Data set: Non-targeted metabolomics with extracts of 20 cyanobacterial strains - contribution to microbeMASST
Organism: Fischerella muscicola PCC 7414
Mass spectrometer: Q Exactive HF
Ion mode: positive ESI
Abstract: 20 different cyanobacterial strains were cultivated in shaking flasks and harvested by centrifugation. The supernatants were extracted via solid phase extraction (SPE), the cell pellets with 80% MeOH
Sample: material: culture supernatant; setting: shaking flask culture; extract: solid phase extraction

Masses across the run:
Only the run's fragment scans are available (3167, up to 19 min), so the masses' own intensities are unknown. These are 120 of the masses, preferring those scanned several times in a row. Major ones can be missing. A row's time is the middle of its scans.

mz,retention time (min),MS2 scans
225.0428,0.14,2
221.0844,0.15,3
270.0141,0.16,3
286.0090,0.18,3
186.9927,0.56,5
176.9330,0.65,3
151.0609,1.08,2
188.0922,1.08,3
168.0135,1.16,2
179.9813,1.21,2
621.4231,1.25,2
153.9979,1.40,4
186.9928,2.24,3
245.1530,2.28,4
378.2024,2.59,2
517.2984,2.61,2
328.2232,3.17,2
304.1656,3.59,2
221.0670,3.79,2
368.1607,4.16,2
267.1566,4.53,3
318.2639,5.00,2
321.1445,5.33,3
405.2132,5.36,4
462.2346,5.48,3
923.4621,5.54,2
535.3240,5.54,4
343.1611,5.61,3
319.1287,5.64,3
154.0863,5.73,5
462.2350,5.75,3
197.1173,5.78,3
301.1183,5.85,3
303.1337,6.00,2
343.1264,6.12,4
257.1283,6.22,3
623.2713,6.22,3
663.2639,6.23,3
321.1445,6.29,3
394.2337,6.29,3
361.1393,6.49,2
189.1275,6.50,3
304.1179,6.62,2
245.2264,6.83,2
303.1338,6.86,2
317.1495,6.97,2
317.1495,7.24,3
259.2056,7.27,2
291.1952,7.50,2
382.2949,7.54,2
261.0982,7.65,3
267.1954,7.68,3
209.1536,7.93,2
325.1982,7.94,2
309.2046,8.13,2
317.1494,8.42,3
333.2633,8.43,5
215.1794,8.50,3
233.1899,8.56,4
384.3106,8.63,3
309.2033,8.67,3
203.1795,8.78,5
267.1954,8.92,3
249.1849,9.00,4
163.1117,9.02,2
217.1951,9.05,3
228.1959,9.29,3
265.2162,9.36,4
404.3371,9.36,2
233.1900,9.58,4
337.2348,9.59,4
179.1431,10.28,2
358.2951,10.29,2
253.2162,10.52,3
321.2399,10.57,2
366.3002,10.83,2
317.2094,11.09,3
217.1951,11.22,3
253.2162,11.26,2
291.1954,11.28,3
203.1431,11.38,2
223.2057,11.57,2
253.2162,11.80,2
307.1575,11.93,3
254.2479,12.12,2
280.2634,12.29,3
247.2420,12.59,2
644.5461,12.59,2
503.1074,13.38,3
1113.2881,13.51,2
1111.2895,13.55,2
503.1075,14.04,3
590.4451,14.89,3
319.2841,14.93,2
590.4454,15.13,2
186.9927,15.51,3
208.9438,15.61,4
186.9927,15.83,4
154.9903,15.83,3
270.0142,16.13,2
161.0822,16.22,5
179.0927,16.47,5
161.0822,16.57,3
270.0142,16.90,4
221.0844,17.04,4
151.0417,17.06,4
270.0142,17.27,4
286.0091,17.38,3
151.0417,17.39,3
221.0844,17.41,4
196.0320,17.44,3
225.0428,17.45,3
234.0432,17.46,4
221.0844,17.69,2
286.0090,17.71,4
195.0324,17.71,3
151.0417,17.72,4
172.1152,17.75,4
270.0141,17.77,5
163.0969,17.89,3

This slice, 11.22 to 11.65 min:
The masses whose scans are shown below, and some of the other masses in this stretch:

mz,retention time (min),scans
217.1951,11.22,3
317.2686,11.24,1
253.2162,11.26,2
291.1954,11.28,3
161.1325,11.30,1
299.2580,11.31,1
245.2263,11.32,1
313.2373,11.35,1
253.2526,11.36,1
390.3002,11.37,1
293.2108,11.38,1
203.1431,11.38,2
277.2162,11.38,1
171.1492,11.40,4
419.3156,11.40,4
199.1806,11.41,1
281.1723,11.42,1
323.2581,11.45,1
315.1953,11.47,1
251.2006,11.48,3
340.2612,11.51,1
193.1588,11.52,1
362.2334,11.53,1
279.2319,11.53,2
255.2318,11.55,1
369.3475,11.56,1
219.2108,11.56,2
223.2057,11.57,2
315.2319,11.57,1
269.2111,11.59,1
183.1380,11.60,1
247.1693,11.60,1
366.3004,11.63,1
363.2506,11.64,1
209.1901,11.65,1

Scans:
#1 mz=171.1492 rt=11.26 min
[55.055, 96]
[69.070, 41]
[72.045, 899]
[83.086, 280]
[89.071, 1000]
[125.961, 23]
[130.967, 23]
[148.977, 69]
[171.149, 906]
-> C9H19N2O+; most likely C9H18N2O as [M+H]+. No structure assigned. Confidence 0.90.
Peak assignments: 55.055: C4H7+; 69.070: C5H9+; 72.045: C3H6NO+ loss of C6H13N; 83.086: C6H11+ loss of C3H8N2O; 89.071: C3H9N2O+ loss of C6H10; 171.149: precursor
Chance of each structure for C9H18N2O [M+H]+: 3-Cyclohexyl-1,1-dimethylurea, CN(C)C(=O)NC1CCCCC1 28%; something else 72%

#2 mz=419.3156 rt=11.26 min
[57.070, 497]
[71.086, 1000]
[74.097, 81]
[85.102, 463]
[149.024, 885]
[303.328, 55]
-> Precursor ion composition C26H43O4+; no structure assigned.
Peak assignments: 57.070: C4H9+; 71.086: C5H11+; 85.102: C6H13+; 149.024: C8H5O3+

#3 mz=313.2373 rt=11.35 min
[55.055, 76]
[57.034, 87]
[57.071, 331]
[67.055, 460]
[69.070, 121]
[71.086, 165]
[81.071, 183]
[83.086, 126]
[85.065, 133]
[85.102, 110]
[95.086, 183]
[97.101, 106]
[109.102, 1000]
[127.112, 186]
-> Composition C18H33O4+; not identified further. Confidence 0.94.
Peak assignments: 55.055: C4H7+; 57.034: C3H5O+; 57.071: C4H9+; 67.055: C5H7+; 69.070: C5H9+; 71.086: C5H11+; 81.071: C6H9+; 83.086: C6H11+; 85.065: C5H9O+; 85.102: C6H13+; 95.086: C7H11+; 97.101: C7H13+; 109.102: C8H13+; 127.112: C8H15O+
Chance of each structure for C18H32O4 [M+H]+: 2-octanoyloxyethenyl octanoate, CCCCCCCC(=O)OC=COC(=O)CCCCCCC 11%; something else 89%

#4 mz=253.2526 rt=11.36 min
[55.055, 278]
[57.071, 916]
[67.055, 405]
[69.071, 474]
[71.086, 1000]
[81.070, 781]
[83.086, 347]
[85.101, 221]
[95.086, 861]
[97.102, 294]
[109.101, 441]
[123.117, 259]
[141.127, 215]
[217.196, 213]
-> Composition C17H33O+; not identified further. Confidence 0.98.
Peak assignments: 55.055: C4H7+; 57.071: C4H9+; 67.055: C5H7+; 69.071: C5H9+; 71.086: C5H11+; 81.070: C6H9+; 83.086: C6H11+; 85.101: C6H13+; 95.086: C7H11+; 97.102: C7H13+; 109.101: C8H13+; 123.117: C9H15+; 141.127: C9H17O+

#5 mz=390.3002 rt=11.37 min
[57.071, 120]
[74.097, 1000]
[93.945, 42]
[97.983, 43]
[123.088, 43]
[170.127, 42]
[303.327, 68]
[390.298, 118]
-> Composition C24H40NO3+; not identified further. Confidence 0.96.
Peak assignments: 57.071: C4H9+; 74.097: C4H12N+; 390.298: precursor

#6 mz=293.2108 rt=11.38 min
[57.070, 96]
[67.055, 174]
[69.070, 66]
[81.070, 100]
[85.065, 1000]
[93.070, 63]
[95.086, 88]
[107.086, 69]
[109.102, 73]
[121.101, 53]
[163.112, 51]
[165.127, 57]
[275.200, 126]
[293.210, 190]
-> Composition C18H29O3+; not identified further. Confidence 1.00.
Peak assignments: 57.070: C4H9+; 67.055: C5H7+; 69.070: C5H9+; 81.070: C6H9+; 85.065: C5H9O+; 93.070: C7H9+; 95.086: C7H11+; 107.086: C8H11+; 109.102: C8H13+; 121.101: C9H13+; 163.112: C11H15O+; 165.127: C11H17O+; 275.200: C18H27O2+ loss of H2O; 293.210: precursor

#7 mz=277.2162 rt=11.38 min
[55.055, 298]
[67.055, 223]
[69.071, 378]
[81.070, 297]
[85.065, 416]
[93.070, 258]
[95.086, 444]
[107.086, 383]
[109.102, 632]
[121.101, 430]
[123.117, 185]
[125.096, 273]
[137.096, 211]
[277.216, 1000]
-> Composition C18H29O2+; not identified further. Confidence 1.00.
Peak assignments: 55.055: C4H7+; 67.055: C5H7+; 69.071: C5H9+; 81.070: C6H9+; 85.065: C5H9O+; 93.070: C7H9+; 95.086: C7H11+; 107.086: C8H11+; 109.102: C8H13+; 121.101: C9H13+; 123.117: C9H15+; 125.096: C8H13O+; 137.096: C9H13O+; 277.216: precursor

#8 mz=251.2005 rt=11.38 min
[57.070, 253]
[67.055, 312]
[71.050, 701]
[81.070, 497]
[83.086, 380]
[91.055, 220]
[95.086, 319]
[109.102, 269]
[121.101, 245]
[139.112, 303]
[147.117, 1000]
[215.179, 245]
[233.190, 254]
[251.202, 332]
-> Composition C16H27O2+; not identified further. Confidence 1.00.
Peak assignments: 57.070: C4H9+; 67.055: C5H7+; 71.050: C4H7O+; 81.070: C6H9+; 83.086: C6H11+; 91.055: C7H7+; 95.086: C7H11+; 109.102: C8H13+; 121.101: C9H13+; 139.112: C9H15O+; 147.117: C11H15+; 215.179: C16H23+ loss of 2 H2O; 233.190: C16H25O+ loss of H2O; 251.202: precursor

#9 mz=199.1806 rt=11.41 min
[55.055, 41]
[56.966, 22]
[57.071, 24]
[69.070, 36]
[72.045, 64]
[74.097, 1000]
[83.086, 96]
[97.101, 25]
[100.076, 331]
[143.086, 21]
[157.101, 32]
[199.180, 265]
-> C11H23N2O+; most likely C11H22N2O as [M+H]+. No structure assigned. Confidence 0.96.
Peak assignments: 55.055: C4H7+; 72.045: C3H6NO+; 74.097: C4H12N+; 83.086: C6H11+; 100.076: C5H10NO+ loss of C6H13N; 199.180: precursor
Chance of each structure for C11H22N2O [M+H]+: 3-cyclohexyl-1,1-diethylurea, CCN(CC)C(=O)NC1CCCCC1 20%; something else 80%

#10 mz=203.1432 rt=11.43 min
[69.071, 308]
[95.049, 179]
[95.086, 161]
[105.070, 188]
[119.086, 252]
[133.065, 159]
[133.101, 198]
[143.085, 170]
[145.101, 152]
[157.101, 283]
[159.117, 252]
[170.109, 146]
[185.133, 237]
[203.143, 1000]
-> Composition C14H19O+; not identified further. Confidence 1.00.
Peak assignments: 69.071: C5H9+; 95.049: C6H7O+; 95.086: C7H11+; 105.070: C8H9+ loss of C6H10O; 119.086: C9H11+ loss of C5H8O; 133.065: C9H9O+ loss of C5H10; 133.101: C10H13+ loss of C4H6O; 143.085: C11H11+ loss of C3H8O; 145.101: C11H13+ loss of C3H6O; 157.101: C12H13+ loss of C2H6O; 159.117: C12H15+ loss of C2H4O; 170.109: C13H14+•; 185.133: C14H17+ loss of H2O; 203.143: precursor

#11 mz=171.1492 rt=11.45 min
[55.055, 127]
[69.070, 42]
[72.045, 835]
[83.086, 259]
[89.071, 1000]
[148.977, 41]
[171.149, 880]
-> C9H19N2O+; most likely C9H18N2O as [M+H]+. No structure assigned. Confidence 0.90.
Peak assignments: 55.055: C4H7+; 69.070: C5H9+; 72.045: C3H6NO+ loss of C6H13N; 83.086: C6H11+ loss of C3H8N2O; 89.071: C3H9N2O+ loss of C6H10; 171.149: precursor
Chance of each structure for C9H18N2O [M+H]+: 3-Cyclohexyl-1,1-dimethylurea, CN(C)C(=O)NC1CCCCC1 28%; something else 72%

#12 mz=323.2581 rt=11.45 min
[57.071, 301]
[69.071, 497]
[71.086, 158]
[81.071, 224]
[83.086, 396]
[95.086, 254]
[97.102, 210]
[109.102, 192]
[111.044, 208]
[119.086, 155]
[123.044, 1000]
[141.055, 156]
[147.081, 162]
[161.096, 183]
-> Composition C20H35O3+; not identified further. Confidence 1.00.
Peak assignments: 57.071: C4H9+; 69.071: C5H9+; 71.086: C5H11+; 81.071: C6H9+; 83.086: C6H11+; 95.086: C7H11+; 97.102: C7H13+; 109.102: C8H13+; 111.044: C6H7O2+; 119.086: C9H11+; 123.044: C7H7O2+; 141.055: C7H9O3+; 147.081: C10H11O+; 161.096: C11H13O+

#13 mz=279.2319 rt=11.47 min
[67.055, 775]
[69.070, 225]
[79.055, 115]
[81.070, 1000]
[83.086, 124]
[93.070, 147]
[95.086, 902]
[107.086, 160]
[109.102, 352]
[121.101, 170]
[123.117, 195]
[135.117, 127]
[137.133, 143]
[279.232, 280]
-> Composition C18H31O2+; not identified further. Confidence 1.00.
Peak assignments: 67.055: C5H7+; 69.070: C5H9+; 79.055: C6H7+; 81.070: C6H9+; 83.086: C6H11+; 93.070: C7H9+; 95.086: C7H11+; 107.086: C8H11+; 109.102: C8H13+; 121.101: C9H13+; 123.117: C9H15+; 135.117: C10H15+; 137.133: C10H17+; 279.232: precursor

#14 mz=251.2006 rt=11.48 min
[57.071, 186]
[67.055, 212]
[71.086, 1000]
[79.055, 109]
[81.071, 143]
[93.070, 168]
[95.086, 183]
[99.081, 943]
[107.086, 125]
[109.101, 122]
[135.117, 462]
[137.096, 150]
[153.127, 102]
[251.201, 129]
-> Composition C16H27O2+; not identified further. Confidence 1.00.
Peak assignments: 57.071: C4H9+; 67.055: C5H7+; 71.086: C5H11+; 79.055: C6H7+; 81.071: C6H9+; 93.070: C7H9+; 95.086: C7H11+; 99.081: C6H11O+; 107.086: C8H11+; 109.101: C8H13+; 135.117: C10H15+; 137.096: C9H13O+; 153.127: C10H17O+ loss of C6H10O; 251.201: precursor
Chance of each structure for C16H26O2 [M+H]+: (6,6-dimethyl-2-bicyclo[3.1.1]hept-2-enyl)methyl hexanoate, CCCCCC(=O)OCC1=CCC2CC1C2(C)C 24%; hexadeca-7,9-diene-6,11-dione, CCCCCC(=O)C=CC=CC(=O)CCCCC 13%; 2-adamantyl hexanoate, CCCCCC(=O)OC1C2CC3CC(C2)CC1C3 3%; something else 60%

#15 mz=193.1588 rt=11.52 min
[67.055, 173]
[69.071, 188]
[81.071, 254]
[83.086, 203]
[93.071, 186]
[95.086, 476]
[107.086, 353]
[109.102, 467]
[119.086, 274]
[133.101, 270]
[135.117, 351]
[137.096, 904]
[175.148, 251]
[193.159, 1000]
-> C13H21O+; most likely C13H20O as [M+H]+. No structure assigned. Confidence 0.80.
Peak assignments: 67.055: C5H7+; 69.071: C5H9+; 81.071: C6H9+; 83.086: C6H11+; 93.071: C7H9+; 95.086: C7H11+ loss of C6H10O; 107.086: C8H11+ loss of C5H10O; 109.102: C8H13+ loss of C5H8O; 119.086: C9H11+ loss of C4H10O; 133.101: C10H13+ loss of C3H8O; 135.117: C10H15+ loss of C3H6O; 137.096: C9H13O+ loss of C4H8; 175.148: C13H19+ loss of H2O; 193.159: precursor
Chance of each structure for C13H20O [M+H]+: beta-ionone, CC(=O)C=CC1=C(C)CCCC1(C)C 29%; 2-methyl-3-(2,6,6-trimethylcyclohex-2-en-1-yl)prop-2-enal, CC(C=O)=CC1C(C)=CCCC1(C)C 4%; 3a,6-dimethyl-6a-propan-2-yl-3,4-dihydro-1H-pentalen-2-one, CC1=CCC2(C)CC(=O)CC12C(C)C 4%; CC(C)=C1CCC2(C)CC(=O)CC12C 3%; something else 60%

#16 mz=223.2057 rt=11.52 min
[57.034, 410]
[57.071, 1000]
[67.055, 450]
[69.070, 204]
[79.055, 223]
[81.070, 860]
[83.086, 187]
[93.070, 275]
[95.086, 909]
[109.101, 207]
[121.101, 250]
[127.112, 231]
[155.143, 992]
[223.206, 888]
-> Composition C15H27O+; not identified further. Confidence 1.00.
Peak assignments: 57.034: C3H5O+; 57.071: C4H9+; 67.055: C5H7+; 69.070: C5H9+; 79.055: C6H7+; 81.070: C6H9+; 83.086: C6H11+; 93.070: C7H9+; 95.086: C7H11+; 109.101: C8H13+; 121.101: C9H13+; 127.112: C8H15O+ loss of C7H12; 155.143: C10H19O+ loss of C5H8; 223.206: precursor

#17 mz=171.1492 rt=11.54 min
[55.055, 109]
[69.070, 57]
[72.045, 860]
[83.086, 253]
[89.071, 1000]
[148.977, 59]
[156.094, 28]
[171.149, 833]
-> C9H19N2O+; most likely C9H18N2O as [M+H]+. No structure assigned. Confidence 0.90.
Peak assignments: 55.055: C4H7+; 69.070: C5H9+; 72.045: C3H6NO+ loss of C6H13N; 83.086: C6H11+ loss of C3H8N2O; 89.071: C3H9N2O+ loss of C6H10; 171.149: precursor
Chance of each structure for C9H18N2O [M+H]+: 3-Cyclohexyl-1,1-dimethylurea, CN(C)C(=O)NC1CCCCC1 28%; something else 72%

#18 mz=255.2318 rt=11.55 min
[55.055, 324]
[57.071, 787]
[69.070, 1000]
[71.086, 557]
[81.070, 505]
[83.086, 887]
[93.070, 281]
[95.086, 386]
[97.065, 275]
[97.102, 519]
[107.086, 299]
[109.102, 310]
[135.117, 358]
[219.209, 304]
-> Composition C16H31O2+; not identified further. Confidence 1.00.
Peak assignments: 55.055: C4H7+; 57.071: C4H9+; 69.070: C5H9+; 71.086: C5H11+; 81.070: C6H9+; 83.086: C6H11+; 93.070: C7H9+; 95.086: C7H11+; 97.065: C6H9O+; 97.102: C7H13+; 107.086: C8H11+; 109.102: C8H13+; 135.117: C10H15+

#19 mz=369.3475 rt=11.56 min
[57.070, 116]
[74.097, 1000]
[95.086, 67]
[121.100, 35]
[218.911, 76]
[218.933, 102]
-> Composition C22H45N2O2+; not identified further. Confidence 0.96.
Peak assignments: 57.070: C4H9+; 74.097: C4H12N+; 95.086: C7H11+

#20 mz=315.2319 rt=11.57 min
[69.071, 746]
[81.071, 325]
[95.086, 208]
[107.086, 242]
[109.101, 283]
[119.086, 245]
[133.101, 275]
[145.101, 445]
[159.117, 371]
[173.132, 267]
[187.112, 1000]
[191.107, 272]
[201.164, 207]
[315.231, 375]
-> Composition C21H31O2+; not identified further. Confidence 1.00.
Peak assignments: 69.071: C5H9+; 81.071: C6H9+; 95.086: C7H11+; 107.086: C8H11+; 109.101: C8H13+; 119.086: C9H11+; 133.101: C10H13+; 145.101: C11H13+; 159.117: C12H15+; 187.112: C13H15O+; 191.107: C12H15O2+; 201.164: C15H21+; 315.231: precursor

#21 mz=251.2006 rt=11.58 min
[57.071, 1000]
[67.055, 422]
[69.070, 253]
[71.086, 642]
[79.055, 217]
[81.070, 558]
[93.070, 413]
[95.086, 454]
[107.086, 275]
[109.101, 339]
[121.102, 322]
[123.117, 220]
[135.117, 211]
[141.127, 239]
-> Composition C16H27O2+; not identified further. Confidence 1.00.
Peak assignments: 57.071: C4H9+; 67.055: C5H7+; 69.070: C5H9+; 71.086: C5H11+; 79.055: C6H7+; 81.070: C6H9+; 93.070: C7H9+; 95.086: C7H11+; 107.086: C8H11+; 109.101: C8H13+; 121.102: C9H13+; 123.117: C9H15+; 135.117: C10H15+; 141.127: C9H17O+

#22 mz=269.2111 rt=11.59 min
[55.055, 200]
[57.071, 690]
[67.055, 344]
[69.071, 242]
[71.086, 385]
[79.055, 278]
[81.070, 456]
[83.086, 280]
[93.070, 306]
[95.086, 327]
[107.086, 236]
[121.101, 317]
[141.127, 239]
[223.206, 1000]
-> C16H29O3+; most likely C16H28O3 as [M+H]+. No structure assigned. Confidence 0.81.
Peak assignments: 55.055: C4H7+; 57.071: C4H9+; 67.055: C5H7+; 69.071: C5H9+; 71.086: C5H11+; 79.055: C6H7+; 81.070: C6H9+; 83.086: C6H11+; 93.070: C7H9+; 95.086: C7H11+; 107.086: C8H11+; 121.101: C9H13+; 141.127: C9H17O+; 223.206: C15H27O+ loss of CH2O2

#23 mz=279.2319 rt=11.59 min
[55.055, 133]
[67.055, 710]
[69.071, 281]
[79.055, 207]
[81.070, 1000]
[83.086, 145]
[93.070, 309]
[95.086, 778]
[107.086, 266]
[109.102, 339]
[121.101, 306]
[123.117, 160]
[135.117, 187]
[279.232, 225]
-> Composition C18H31O2+; not identified further. Confidence 1.00.
Peak assignments: 55.055: C4H7+; 67.055: C5H7+; 69.071: C5H9+; 79.055: C6H7+; 81.070: C6H9+; 83.086: C6H11+; 93.070: C7H9+; 95.086: C7H11+; 107.086: C8H11+; 109.102: C8H13+; 121.101: C9H13+; 123.117: C9H15+; 135.117: C10H15+; 279.232: precursor

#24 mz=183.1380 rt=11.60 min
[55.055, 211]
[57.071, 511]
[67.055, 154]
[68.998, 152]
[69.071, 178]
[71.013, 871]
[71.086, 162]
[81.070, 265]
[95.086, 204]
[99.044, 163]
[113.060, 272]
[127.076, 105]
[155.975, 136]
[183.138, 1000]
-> C11H19O2+; most likely C11H18O2 as [M+H]+. No structure assigned. Confidence 0.93.
Peak assignments: 55.055: C4H7+; 57.071: C4H9+; 67.055: C5H7+; 68.998: C3HO2+; 69.071: C5H9+; 71.013: C3H3O2+; 71.086: C5H11+; 81.070: C6H9+; 95.086: C7H11+ loss of C4H8O2; 99.044: C5H7O2+ loss of C6H12; 113.060: C6H9O2+ loss of C5H10; 127.076: C7H11O2+ loss of C4H8; 183.138: precursor
Chance of each structure for C11H18O2 [M+H]+: 2-hexyl-2,3-dihydropyran-4-one, CCCCCCC1CC(=O)C=CO1 18%; 4-hexyl-3-hydroxycyclopent-2-en-1-one, CCCCCCC1CC(=O)C=C1O 4%; 3-methyl-2-pentyl-2,3-dihydropyran-4-one, CCCCCC1OC=CC(=O)C1C 4%; 2-methyl-2-pentyl-3H-pyran-4-one, CCCCCC1(C)CC(=O)C=CO1 4%; something else 70%

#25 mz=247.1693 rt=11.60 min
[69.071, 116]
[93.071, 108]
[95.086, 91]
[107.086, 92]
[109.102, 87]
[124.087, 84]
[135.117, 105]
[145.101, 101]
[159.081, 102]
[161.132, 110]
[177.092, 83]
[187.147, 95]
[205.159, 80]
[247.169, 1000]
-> Composition C16H23O2+; not identified further. Confidence 1.00.
Peak assignments: 69.071: C5H9+; 93.071: C7H9+; 95.086: C7H11+; 107.086: C8H11+; 109.102: C8H13+; 135.117: C10H15+; 145.101: C11H13+; 159.081: C11H11O+ loss of C5H12O; 161.132: C12H17+ loss of C4H6O2; 177.092: C11H13O2+ loss of C5H10; 205.159: C14H21O+ loss of C2H2O; 247.169: precursor

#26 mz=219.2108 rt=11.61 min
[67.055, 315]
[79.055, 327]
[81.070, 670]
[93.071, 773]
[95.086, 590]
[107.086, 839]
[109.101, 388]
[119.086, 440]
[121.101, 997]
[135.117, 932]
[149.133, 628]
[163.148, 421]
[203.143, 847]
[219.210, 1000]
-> Composition C16H27+; not identified further. Confidence 1.00.
Peak assignments: 67.055: C5H7+; 79.055: C6H7+; 81.070: C6H9+; 93.071: C7H9+; 95.086: C7H11+; 107.086: C8H11+; 109.101: C8H13+; 119.086: C9H11+; 121.101: C9H13+ loss of C7H14; 135.117: C10H15+ loss of C6H12; 149.133: C11H17+ loss of C5H10; 163.148: C12H19+ loss of C4H8; 219.210: precursor

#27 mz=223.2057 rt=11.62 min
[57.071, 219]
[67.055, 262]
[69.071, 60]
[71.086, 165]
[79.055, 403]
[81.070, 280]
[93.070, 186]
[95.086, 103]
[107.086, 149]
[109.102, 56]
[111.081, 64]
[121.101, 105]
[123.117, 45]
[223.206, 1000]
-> Composition C15H27O+; not identified further. Confidence 1.00.
Peak assignments: 57.071: C4H9+; 67.055: C5H7+; 69.071: C5H9+; 71.086: C5H11+; 79.055: C6H7+; 81.070: C6H9+; 93.070: C7H9+; 95.086: C7H11+; 107.086: C8H11+; 109.102: C8H13+; 111.081: C7H11O+; 121.101: C9H13+; 123.117: C9H15+; 223.206: precursor

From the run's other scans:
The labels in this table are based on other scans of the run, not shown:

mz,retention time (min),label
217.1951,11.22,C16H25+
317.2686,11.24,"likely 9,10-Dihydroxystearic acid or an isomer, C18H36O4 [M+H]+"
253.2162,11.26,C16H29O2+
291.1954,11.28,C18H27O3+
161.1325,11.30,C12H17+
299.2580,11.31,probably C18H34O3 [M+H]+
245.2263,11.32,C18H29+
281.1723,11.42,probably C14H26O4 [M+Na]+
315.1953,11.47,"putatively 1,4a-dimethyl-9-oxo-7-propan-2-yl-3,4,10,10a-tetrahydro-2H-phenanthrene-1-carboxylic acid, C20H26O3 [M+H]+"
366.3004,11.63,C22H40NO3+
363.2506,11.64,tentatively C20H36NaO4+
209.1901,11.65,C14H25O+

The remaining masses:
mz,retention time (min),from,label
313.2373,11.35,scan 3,C18H33O4+
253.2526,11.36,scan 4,C17H33O+
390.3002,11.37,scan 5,C24H40NO3+
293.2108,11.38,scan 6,C18H29O3+
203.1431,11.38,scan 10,C14H19O+
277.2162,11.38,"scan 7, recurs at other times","C18H29O2+ (perhaps background, or a peak's tail)"
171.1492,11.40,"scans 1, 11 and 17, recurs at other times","probably C9H18N2O [M+H]+ (perhaps background, or a peak's tail)"
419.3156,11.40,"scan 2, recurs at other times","C26H43O4+ (perhaps background, or a peak's tail)"
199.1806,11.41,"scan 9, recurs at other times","probably C11H22N2O [M+H]+ (perhaps background, or a peak's tail)"
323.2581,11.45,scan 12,C20H35O3+
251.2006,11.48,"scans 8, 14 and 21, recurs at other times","C16H27O2+ (perhaps background, or a peak's tail)"
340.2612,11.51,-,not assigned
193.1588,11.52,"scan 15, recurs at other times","probably C13H20O [M+H]+ (perhaps background, or a peak's tail)"
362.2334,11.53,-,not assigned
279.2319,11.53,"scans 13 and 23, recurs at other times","C18H31O2+ (perhaps background, or a peak's tail)"
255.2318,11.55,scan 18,C16H31O2+
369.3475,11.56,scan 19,C22H45N2O2+
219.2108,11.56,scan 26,C16H27+
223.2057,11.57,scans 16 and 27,C15H27O+
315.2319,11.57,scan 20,C21H31O2+
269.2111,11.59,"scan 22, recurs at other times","probably C16H28O3 [M+H]+ (perhaps background, or a peak's tail)"
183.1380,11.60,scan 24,probably C11H18O2 [M+H]+
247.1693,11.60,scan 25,C16H23O2+